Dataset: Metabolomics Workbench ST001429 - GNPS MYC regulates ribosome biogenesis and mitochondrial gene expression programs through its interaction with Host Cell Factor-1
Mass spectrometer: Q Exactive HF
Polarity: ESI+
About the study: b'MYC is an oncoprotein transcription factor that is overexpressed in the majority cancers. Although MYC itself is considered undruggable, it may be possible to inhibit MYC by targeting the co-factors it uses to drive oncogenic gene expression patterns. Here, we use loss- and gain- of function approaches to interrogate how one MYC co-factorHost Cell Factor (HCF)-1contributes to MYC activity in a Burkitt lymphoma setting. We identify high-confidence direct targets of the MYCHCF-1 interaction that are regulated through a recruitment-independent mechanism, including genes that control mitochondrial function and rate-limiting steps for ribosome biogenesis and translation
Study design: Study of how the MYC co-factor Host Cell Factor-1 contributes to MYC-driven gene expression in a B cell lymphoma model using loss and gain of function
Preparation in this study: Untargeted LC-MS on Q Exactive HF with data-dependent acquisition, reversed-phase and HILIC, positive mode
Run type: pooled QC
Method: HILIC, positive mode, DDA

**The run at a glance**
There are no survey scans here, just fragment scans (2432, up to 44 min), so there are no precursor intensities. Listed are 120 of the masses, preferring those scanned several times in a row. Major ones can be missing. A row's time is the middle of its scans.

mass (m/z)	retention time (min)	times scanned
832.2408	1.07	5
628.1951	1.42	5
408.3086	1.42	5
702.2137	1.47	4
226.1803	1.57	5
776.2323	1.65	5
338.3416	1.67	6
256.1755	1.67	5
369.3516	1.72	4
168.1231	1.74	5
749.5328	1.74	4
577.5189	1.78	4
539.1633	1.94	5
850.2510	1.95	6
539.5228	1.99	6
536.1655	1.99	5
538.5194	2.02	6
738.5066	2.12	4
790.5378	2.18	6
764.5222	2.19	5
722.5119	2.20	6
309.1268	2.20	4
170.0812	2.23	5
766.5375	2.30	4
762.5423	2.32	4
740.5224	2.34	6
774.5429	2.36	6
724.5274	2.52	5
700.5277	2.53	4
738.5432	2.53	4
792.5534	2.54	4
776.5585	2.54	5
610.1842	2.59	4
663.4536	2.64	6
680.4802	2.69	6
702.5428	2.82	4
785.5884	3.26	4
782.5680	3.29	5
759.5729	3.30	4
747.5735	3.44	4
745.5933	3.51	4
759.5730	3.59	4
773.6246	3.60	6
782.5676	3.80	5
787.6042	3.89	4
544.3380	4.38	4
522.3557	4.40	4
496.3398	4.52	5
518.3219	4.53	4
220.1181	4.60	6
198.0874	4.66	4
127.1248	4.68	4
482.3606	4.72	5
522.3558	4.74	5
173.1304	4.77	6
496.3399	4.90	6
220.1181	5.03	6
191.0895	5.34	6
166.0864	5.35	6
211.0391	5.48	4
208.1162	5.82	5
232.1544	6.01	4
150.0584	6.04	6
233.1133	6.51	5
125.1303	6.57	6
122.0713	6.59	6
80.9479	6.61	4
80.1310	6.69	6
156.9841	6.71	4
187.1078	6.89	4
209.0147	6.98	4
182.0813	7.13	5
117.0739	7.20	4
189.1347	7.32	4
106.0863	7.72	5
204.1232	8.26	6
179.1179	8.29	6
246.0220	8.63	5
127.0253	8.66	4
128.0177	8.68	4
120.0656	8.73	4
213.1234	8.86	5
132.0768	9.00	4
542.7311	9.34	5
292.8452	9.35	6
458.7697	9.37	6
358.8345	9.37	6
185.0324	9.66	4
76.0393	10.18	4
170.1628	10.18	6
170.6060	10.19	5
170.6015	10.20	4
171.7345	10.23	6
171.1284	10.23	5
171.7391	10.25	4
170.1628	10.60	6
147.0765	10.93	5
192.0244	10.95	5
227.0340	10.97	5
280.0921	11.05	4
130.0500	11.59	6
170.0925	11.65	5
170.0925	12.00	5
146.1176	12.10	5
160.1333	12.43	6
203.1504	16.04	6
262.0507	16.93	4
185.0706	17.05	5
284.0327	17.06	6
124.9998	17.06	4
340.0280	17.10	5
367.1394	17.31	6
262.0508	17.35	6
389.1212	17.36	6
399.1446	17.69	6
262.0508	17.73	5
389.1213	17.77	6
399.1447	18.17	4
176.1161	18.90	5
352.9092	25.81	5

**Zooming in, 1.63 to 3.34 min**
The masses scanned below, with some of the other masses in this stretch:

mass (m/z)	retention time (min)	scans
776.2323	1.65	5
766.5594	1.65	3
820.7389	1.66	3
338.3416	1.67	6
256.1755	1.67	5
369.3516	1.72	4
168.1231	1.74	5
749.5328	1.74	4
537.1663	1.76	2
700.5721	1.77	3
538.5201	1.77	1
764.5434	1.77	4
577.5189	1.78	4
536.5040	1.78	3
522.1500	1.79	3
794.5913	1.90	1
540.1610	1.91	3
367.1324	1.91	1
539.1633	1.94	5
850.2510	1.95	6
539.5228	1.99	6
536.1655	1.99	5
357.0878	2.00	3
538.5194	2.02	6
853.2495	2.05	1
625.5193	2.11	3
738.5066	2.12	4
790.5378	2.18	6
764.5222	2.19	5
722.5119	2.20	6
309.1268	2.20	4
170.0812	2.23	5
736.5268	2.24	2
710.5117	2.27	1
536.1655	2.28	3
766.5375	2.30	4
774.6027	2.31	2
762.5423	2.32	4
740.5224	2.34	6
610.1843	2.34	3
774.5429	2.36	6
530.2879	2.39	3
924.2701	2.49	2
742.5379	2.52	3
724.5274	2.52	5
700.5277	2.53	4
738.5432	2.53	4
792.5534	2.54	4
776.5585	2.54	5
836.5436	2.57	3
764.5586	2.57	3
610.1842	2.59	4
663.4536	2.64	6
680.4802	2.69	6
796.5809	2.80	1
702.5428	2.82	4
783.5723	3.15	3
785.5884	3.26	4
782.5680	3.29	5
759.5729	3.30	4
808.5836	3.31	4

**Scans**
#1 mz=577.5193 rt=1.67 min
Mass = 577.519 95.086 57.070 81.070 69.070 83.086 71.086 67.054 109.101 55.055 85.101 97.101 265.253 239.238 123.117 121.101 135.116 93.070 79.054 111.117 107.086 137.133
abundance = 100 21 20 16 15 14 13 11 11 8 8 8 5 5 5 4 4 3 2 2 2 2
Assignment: The ion is C37H69O4+. (p = 1.00).
Peak assignments:
  577.519 precursor
  265.253 C18H33O+
  239.238 C16H31O+
  137.133 C10H17+
  135.116 C10H15+
  123.117 C9H15+
  121.101 C9H13+
  111.117 C8H15+
  109.101 C8H13+
  107.086 C8H11+
  97.101 C7H13+
  95.086 C7H11+
  93.070 C7H9+
  85.101 C6H13+
  83.086 C6H11+
  81.070 C6H9+
  79.054 C6H7+
  71.086 C5H11+
  69.070 C5H9+
  67.054 C5H7+
  57.070 C4H9+
  55.055 C4H7+

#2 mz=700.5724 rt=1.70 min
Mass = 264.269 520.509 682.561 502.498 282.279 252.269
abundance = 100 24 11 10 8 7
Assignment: HexCer 18:1;O2/16:0, C40H77NO8, [M+H]+; hexosylceramide by its class-specific fragments. Double-bond positions are not determined.
Peak assignments:
  682.561 C40H76NO7+ (H2O lost)
  520.509 C34H66NO2+ (C6H12O6 lost)
  502.498 C34H64NO+ (C6H14O7 lost)
  282.279 C18H36NO+
  264.269 C18H34N+
  252.269 C17H34N+

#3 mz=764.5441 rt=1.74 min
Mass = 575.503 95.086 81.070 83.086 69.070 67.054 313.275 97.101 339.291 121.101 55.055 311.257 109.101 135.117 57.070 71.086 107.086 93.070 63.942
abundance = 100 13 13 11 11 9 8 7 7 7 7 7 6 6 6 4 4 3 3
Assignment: PG 34:2, C40H75O10P, [M+NH4]+; phosphatidylglycerol (or its isomer BMP) by its class-specific fragments.
Peak assignments:
  575.503 C37H67O4+
  313.275 C19H37O3+
  311.257 C19H35O3+
  135.117 C10H15+
  121.101 C9H13+
  109.101 C8H13+
  97.101 C7H13+
  95.086 C7H11+
  83.086 C6H11+
  81.070 C6H9+
  71.086 C5H11+
  69.070 C5H9+
  67.054 C5H7+
  57.070 C4H9+
  55.055 C4H7+

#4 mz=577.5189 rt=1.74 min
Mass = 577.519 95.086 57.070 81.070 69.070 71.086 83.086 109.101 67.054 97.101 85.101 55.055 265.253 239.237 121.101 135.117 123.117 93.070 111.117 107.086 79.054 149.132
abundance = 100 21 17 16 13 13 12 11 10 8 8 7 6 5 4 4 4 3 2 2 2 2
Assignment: The ion is C37H69O4+. (p = 1.00). Likely class: Glycerolipids.
Peak assignments:
  577.519 precursor
  265.253 C18H33O+
  239.237 C16H31O+
  149.132 C11H17+
  135.117 C10H15+
  123.117 C9H15+
  121.101 C9H13+
  111.117 C8H15+
  109.101 C8H13+
  107.086 C8H11+
  97.101 C7H13+
  95.086 C7H11+
  93.070 C7H9+
  85.101 C6H13+
  83.086 C6H11+
  81.070 C6H9+
  79.054 C6H7+
  71.086 C5H11+
  69.070 C5H9+
  67.054 C5H7+
  57.070 C4H9+
  55.055 C4H7+

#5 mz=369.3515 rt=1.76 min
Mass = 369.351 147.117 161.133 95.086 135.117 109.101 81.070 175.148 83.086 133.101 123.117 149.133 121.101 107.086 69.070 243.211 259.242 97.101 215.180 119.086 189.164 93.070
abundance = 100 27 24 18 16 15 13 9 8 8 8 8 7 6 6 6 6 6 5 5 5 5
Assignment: The ion is C27H45+. (p = 1.00). Likely class: Steroids and steroid derivatives. May be an in-source fragment.
Peak assignments:
  369.351 precursor
  259.242 C19H31+ (C8H14 lost)
  243.211 C18H27+ (C9H18 lost)
  215.180 C16H23+ (C11H22 lost)
  189.164 C14H21+ (C13H24 lost)
  175.148 C13H19+ (C14H26 lost)
  161.133 C12H17+
  149.133 C11H17+
  147.117 C11H15+
  135.117 C10H15+
  133.101 C10H13+
  123.117 C9H15+
  121.101 C9H13+
  119.086 C9H11+
  109.101 C8H13+
  107.086 C8H11+
  97.101 C7H13+
  95.086 C7H11+
  93.070 C7H9+
  83.086 C6H11+
  81.070 C6H9+
  69.070 C5H9+

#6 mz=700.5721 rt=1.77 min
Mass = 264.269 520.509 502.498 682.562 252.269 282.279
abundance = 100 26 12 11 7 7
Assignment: The fragments point to hexosylceramide: HexCer 18:1;O2/16:0, C40H77NO8, [M+H]+.
Peak assignments:
  682.562 C40H76NO7+ (H2O lost)
  520.509 C34H66NO2+ (C6H12O6 lost)
  502.498 C34H64NO+ (C6H14O7 lost)
  282.279 C18H36NO+
  264.269 C18H34N+
  252.269 C17H34N+

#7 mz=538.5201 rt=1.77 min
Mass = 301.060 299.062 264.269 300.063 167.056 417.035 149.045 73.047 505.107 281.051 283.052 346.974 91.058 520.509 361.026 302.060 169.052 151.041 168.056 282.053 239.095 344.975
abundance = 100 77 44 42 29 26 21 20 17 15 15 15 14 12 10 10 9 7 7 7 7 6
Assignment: [M+H]+ of Cer 18:1;O2/16:0, C34H67NO3 (rule-based lipid annotation).
Peak assignments:
  520.509 C34H66NO2+ (H2O lost)
  264.269 C18H34N+

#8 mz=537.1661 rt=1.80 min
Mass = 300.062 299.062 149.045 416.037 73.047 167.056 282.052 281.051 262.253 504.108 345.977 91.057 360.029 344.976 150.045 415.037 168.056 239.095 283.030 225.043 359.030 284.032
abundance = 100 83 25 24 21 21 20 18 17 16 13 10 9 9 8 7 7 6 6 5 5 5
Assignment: By mass alone: 168.056 C10H6N3+, 149.045 C5H9O5+. Formula: undetermined. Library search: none.

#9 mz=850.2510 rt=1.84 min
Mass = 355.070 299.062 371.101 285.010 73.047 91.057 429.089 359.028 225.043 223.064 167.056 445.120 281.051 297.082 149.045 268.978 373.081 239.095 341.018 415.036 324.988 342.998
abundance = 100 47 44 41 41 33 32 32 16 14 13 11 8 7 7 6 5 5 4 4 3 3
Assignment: Likely siloxane background ion. (p = 0.95)

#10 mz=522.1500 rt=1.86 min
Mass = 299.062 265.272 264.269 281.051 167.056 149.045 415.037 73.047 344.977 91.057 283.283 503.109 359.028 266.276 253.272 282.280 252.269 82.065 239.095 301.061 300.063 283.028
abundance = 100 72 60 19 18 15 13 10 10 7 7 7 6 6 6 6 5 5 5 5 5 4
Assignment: By mass alone: 149.045 C5H9O5+, 82.065 C5H8N+. Formula: undetermined. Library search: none.

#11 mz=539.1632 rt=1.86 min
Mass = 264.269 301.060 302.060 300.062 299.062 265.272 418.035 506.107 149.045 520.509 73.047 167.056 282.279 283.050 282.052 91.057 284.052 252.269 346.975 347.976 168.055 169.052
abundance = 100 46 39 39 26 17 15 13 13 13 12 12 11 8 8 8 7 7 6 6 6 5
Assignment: By mass alone: 168.055 C10H6N3+, 149.045 C5H9O5+. Formula: undetermined. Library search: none.

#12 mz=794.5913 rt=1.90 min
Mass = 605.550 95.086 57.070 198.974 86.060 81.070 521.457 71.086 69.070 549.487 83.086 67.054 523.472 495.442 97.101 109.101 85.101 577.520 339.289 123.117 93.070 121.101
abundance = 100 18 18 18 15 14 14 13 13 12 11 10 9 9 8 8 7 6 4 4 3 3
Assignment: Ion formula probably C42H85NO10P+. (p = 0.77). Likely class: Glycerophospholipids.
Peak assignments:
  605.550 C39H73O4+
  577.520 C37H69O4+
  549.487 C35H65O4+
  523.472 C33H63O4+
  521.457 C33H61O4+
  495.442 C31H59O4+
  109.101 C8H13+
  97.101 C7H13+
  95.086 C7H11+
  85.101 C6H13+
  83.086 C6H11+
  81.070 C6H9+
  71.086 C5H11+
  69.070 C5H9+
  67.054 C5H7+
  57.070 C4H9+

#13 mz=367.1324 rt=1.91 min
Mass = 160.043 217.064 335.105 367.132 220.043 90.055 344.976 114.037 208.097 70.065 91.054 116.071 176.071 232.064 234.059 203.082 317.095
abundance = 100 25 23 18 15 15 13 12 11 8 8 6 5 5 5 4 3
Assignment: [M+H]+ of C17H22N2O5S, probably COC(=O)C(NC(=O)Cc1ccccc1)C1NC(C(=O)O)C(C)(C)S1. (p = 0.72). Likely class: Carboxylic acids and derivatives.
Peak assignments:
  367.132 precursor
  335.105 C16H19N2O4S+ (CH4O lost)
  234.059 C12H12NO2S+ (C5H11NO3 lost)
  232.064 C9H14NO4S+ (C8H9NO lost)
  220.043 C11H10NO2S+ (C6H13NO3 lost)
  208.097 C11H14NO3+ (C6H9NO2S lost)
  176.071 C10H10NO2+ (C7H13NO3S lost)
  160.043 C6H10NO2S+
  116.071 C5H10NO2+
  114.037 C5H8NS+
  91.054 C7H7+ benzyl/tropylium
  90.055 C3H8NO2+
  70.065 C4H8N+
Ranked candidates for C17H22N2O5S [M+H]+:
  COC(=O)C(NC(=O)Cc1ccccc1)C1NC(C(=O)O)C(C)(C)S1 0.72
  not listed 0.28

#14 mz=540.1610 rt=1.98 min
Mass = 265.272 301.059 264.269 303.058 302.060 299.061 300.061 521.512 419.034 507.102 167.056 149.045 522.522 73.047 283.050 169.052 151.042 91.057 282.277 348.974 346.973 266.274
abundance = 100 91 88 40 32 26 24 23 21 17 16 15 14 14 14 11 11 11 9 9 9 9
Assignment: By mass alone: 149.045 C5H9O5+. Formula: undetermined. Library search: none.

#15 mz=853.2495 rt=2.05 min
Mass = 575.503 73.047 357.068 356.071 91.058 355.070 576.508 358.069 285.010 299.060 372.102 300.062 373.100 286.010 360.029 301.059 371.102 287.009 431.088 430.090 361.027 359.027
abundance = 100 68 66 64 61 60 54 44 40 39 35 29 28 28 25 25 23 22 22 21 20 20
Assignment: Formula: undetermined. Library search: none.

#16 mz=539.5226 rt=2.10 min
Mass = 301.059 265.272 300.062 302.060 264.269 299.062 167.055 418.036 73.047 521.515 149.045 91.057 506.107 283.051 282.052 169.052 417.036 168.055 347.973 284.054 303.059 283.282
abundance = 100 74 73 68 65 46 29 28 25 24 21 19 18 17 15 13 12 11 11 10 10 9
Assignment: The ion is C34H68NO3+. What was isolated is the M+1 isotope of that ion.

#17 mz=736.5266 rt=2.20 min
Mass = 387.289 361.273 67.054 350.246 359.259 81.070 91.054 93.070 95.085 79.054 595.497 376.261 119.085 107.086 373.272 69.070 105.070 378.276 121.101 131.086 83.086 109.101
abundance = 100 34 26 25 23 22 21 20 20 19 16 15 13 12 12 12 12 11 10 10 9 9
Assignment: The ion is C42H75NO7P+. (p = 0.95). Likely class: Glycerophospholipids.
Peak assignments:
  595.497 C39H65NO3+•
  387.289 C25H39O3+
  378.276 C23H38O4+•
  376.261 C19H39NO4P+
  361.273 C23H37O3+
  359.259 C23H35O3+
  350.246 C17H37NO4P+
  131.086 C10H11+
  121.101 C9H13+
  119.085 C9H11+
  109.101 C8H13+
  107.086 C8H11+
  105.070 C8H9+
  95.085 C7H11+
  93.070 C7H9+
  91.054 C7H7+
  83.086 C6H11+
  81.070 C6H9+
  79.054 C6H7+
  69.070 C5H9+
  67.054 C5H7+

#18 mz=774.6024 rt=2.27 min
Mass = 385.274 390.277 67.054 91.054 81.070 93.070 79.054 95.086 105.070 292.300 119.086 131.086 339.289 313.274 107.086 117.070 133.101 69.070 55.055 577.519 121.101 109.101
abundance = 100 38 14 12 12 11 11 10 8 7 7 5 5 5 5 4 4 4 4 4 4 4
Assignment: By mass alone: 131.086 C10H11+, 119.086 C9H11+, 105.070 C8H9+, 95.086 C7H11+, 93.070 C7H9+, 91.054 C7H7+, 81.070 C6H9+, 79.054 C6H7+, 67.054 C5H7+. Formula: undetermined. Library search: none.

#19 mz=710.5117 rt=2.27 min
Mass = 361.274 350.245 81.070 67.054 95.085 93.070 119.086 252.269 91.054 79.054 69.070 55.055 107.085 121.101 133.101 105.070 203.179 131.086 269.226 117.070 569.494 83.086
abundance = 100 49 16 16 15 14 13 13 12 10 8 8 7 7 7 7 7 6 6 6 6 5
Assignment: Ion formula probably C40H73NO7P+.
Peak assignments:
  569.494 C38H65O3+ (C2H8NO4P lost)
  361.274 C23H37O3+
  350.245 C17H37NO4P+
  269.226 C20H29+
  252.269 C17H34N+
  203.179 C15H23+
  133.101 C10H13+
  131.086 C10H11+
  121.101 C9H13+
  119.086 C9H11+
  117.070 C9H9+
  107.085 C8H11+
  105.070 C8H9+
  95.085 C7H11+
  93.070 C7H9+
  91.054 C7H7+
  83.086 C6H11+
  81.070 C6H9+
  79.054 C6H7+
  69.070 C5H9+
  67.054 C5H7+
  55.055 C4H7+

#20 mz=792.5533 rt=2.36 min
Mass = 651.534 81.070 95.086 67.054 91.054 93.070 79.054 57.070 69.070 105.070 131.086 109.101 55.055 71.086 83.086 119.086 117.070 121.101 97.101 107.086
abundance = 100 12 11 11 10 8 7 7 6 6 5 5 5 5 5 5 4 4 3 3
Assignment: Level 3: PE 40:6 | C45H78NO8P | [M+H]+. Only the total of carbons and double bonds is known.
Peak assignments:
  651.534 C43H71O4+ (C2H8NO4P lost)
  131.086 C10H11+
  119.086 C9H11+
  117.070 C9H9+
  109.101 C8H13+
  105.070 C8H9+
  95.086 C7H11+
  93.070 C7H9+
  91.054 C7H7+
  83.086 C6H11+
  81.070 C6H9+
  79.054 C6H7+
  71.086 C5H11+
  69.070 C5H9+
  67.054 C5H7+
  57.070 C4H9+
  55.055 C4H7+

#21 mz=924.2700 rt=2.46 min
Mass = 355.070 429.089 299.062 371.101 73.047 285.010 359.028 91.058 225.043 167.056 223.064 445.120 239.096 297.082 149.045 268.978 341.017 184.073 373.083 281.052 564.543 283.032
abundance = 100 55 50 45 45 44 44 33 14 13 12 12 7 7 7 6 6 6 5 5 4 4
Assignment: Likely siloxane background ion. (p = 0.95)

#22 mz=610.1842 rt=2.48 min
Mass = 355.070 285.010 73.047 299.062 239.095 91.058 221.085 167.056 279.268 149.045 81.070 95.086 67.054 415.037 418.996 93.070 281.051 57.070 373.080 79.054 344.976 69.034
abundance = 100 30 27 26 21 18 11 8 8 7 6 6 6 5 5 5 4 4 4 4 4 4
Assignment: Likely siloxane background ion. (p = 0.95)

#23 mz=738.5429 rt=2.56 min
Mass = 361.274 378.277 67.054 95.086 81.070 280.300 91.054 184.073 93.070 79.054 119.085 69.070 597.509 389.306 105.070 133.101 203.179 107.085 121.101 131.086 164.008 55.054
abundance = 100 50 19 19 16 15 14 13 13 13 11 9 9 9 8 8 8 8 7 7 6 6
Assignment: The ion is C42H77NO7P+. (p = 0.99).
Peak assignments:
  389.306 C25H41O3+
  378.277 C19H41NO4P+
  361.274 C23H37O3+
  280.300 C19H38N+
  203.179 C15H23+
  184.073 C5H15NO4P+
  133.101 C10H13+
  131.086 C10H11+
  121.101 C9H13+
  119.085 C9H11+
  107.085 C8H11+
  105.070 C8H9+
  95.086 C7H11+
  93.070 C7H9+
  91.054 C7H7+
  81.070 C6H9+
  79.054 C6H7+
  69.070 C5H9+
  67.054 C5H7+
  55.054 C4H7+

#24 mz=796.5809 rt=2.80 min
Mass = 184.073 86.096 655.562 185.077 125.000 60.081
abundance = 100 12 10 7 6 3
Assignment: Neutral losses: C2H8NO4P to 655.562. By mass alone: 86.096 C5H12N+. Formula: undetermined. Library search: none.

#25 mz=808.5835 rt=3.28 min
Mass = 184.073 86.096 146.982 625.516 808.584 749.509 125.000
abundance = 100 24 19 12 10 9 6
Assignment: Ion formula probably C44H84NNaO8P+. (p = 0.52).
Peak assignments:
  808.584 precursor
  749.509 C41H75NaO8P+ (C3H9N lost)
  146.982 C2H5NaO4P+
  86.096 C5H12N+

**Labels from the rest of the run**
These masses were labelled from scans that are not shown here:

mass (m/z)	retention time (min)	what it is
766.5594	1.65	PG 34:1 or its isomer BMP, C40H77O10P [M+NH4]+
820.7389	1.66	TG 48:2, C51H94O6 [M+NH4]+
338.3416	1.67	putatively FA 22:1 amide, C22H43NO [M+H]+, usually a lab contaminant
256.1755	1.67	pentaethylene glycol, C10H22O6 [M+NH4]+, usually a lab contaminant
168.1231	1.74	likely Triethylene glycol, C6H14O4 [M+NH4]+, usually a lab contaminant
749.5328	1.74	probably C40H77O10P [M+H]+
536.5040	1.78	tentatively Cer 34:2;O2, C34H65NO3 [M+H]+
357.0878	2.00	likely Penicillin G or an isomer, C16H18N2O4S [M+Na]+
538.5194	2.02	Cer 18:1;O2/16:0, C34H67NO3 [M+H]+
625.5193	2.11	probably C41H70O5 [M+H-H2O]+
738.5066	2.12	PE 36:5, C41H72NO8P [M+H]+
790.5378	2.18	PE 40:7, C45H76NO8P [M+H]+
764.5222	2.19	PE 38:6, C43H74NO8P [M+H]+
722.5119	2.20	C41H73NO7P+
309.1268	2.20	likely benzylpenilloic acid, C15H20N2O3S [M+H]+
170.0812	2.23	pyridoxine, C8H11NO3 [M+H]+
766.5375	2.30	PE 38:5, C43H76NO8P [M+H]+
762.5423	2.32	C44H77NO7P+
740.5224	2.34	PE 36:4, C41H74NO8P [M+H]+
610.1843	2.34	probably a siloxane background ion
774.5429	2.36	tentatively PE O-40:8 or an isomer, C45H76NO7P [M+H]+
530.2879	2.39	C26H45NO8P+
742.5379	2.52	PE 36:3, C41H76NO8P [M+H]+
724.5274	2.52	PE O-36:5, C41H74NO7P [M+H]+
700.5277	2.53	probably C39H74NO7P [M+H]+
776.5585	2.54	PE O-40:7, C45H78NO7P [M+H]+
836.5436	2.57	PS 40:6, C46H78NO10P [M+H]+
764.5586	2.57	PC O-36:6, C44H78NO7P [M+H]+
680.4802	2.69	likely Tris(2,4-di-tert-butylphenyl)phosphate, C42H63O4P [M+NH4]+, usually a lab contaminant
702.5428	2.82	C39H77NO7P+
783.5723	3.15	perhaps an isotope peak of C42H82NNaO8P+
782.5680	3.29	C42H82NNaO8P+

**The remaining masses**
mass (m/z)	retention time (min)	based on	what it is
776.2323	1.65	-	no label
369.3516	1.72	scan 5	C27H45+
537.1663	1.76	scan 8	no label
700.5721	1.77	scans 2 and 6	HexCer 18:1;O2/16:0, C40H77NO8 [M+H]+
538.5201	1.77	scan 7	Cer 18:1;O2/16:0, C34H67NO3 [M+H]+
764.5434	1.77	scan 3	PG 34:2 or its isomer BMP, C40H75O10P [M+NH4]+
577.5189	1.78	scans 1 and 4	C37H69O4+
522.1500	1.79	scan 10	no label
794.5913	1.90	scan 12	tentatively C42H85NO10P+
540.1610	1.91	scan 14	no label
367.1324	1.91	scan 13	likely COC(=O)C(NC(=O)Cc1ccccc1)C1NC(C(=O)O)C(C)(C)S1, C17H22N2O5S [M+H]+
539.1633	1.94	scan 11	no label
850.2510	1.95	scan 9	probably a siloxane background ion
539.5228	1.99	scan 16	perhaps an isotope peak of C34H68NO3+
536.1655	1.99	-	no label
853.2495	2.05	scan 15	no label
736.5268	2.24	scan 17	C42H75NO7P+
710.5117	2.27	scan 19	tentatively C40H73NO7P+
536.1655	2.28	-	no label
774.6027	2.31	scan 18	no label
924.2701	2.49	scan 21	probably a siloxane background ion
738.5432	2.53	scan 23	C42H77NO7P+
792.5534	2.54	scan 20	PE 40:6, C45H78NO8P [M+H]+
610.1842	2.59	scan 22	probably a siloxane background ion
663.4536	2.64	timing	probably [M+H]+ of the molecule that gives 680.4802 (likely Tris(2,4-di-tert-butylphenyl)phosphate), usually a lab contaminant
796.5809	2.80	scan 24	no label
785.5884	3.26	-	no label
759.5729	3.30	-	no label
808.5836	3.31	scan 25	tentatively C44H84NNaO8P+

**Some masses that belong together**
- At 2.69 min, 2 masses probably come from one molecule, likely Tris(2,4-di-tert-butylphenyl)phosphate (C42H63O4P), usually a lab contaminant: 680.4802 [M+NH4]+ and 663.4536 [M+H]+.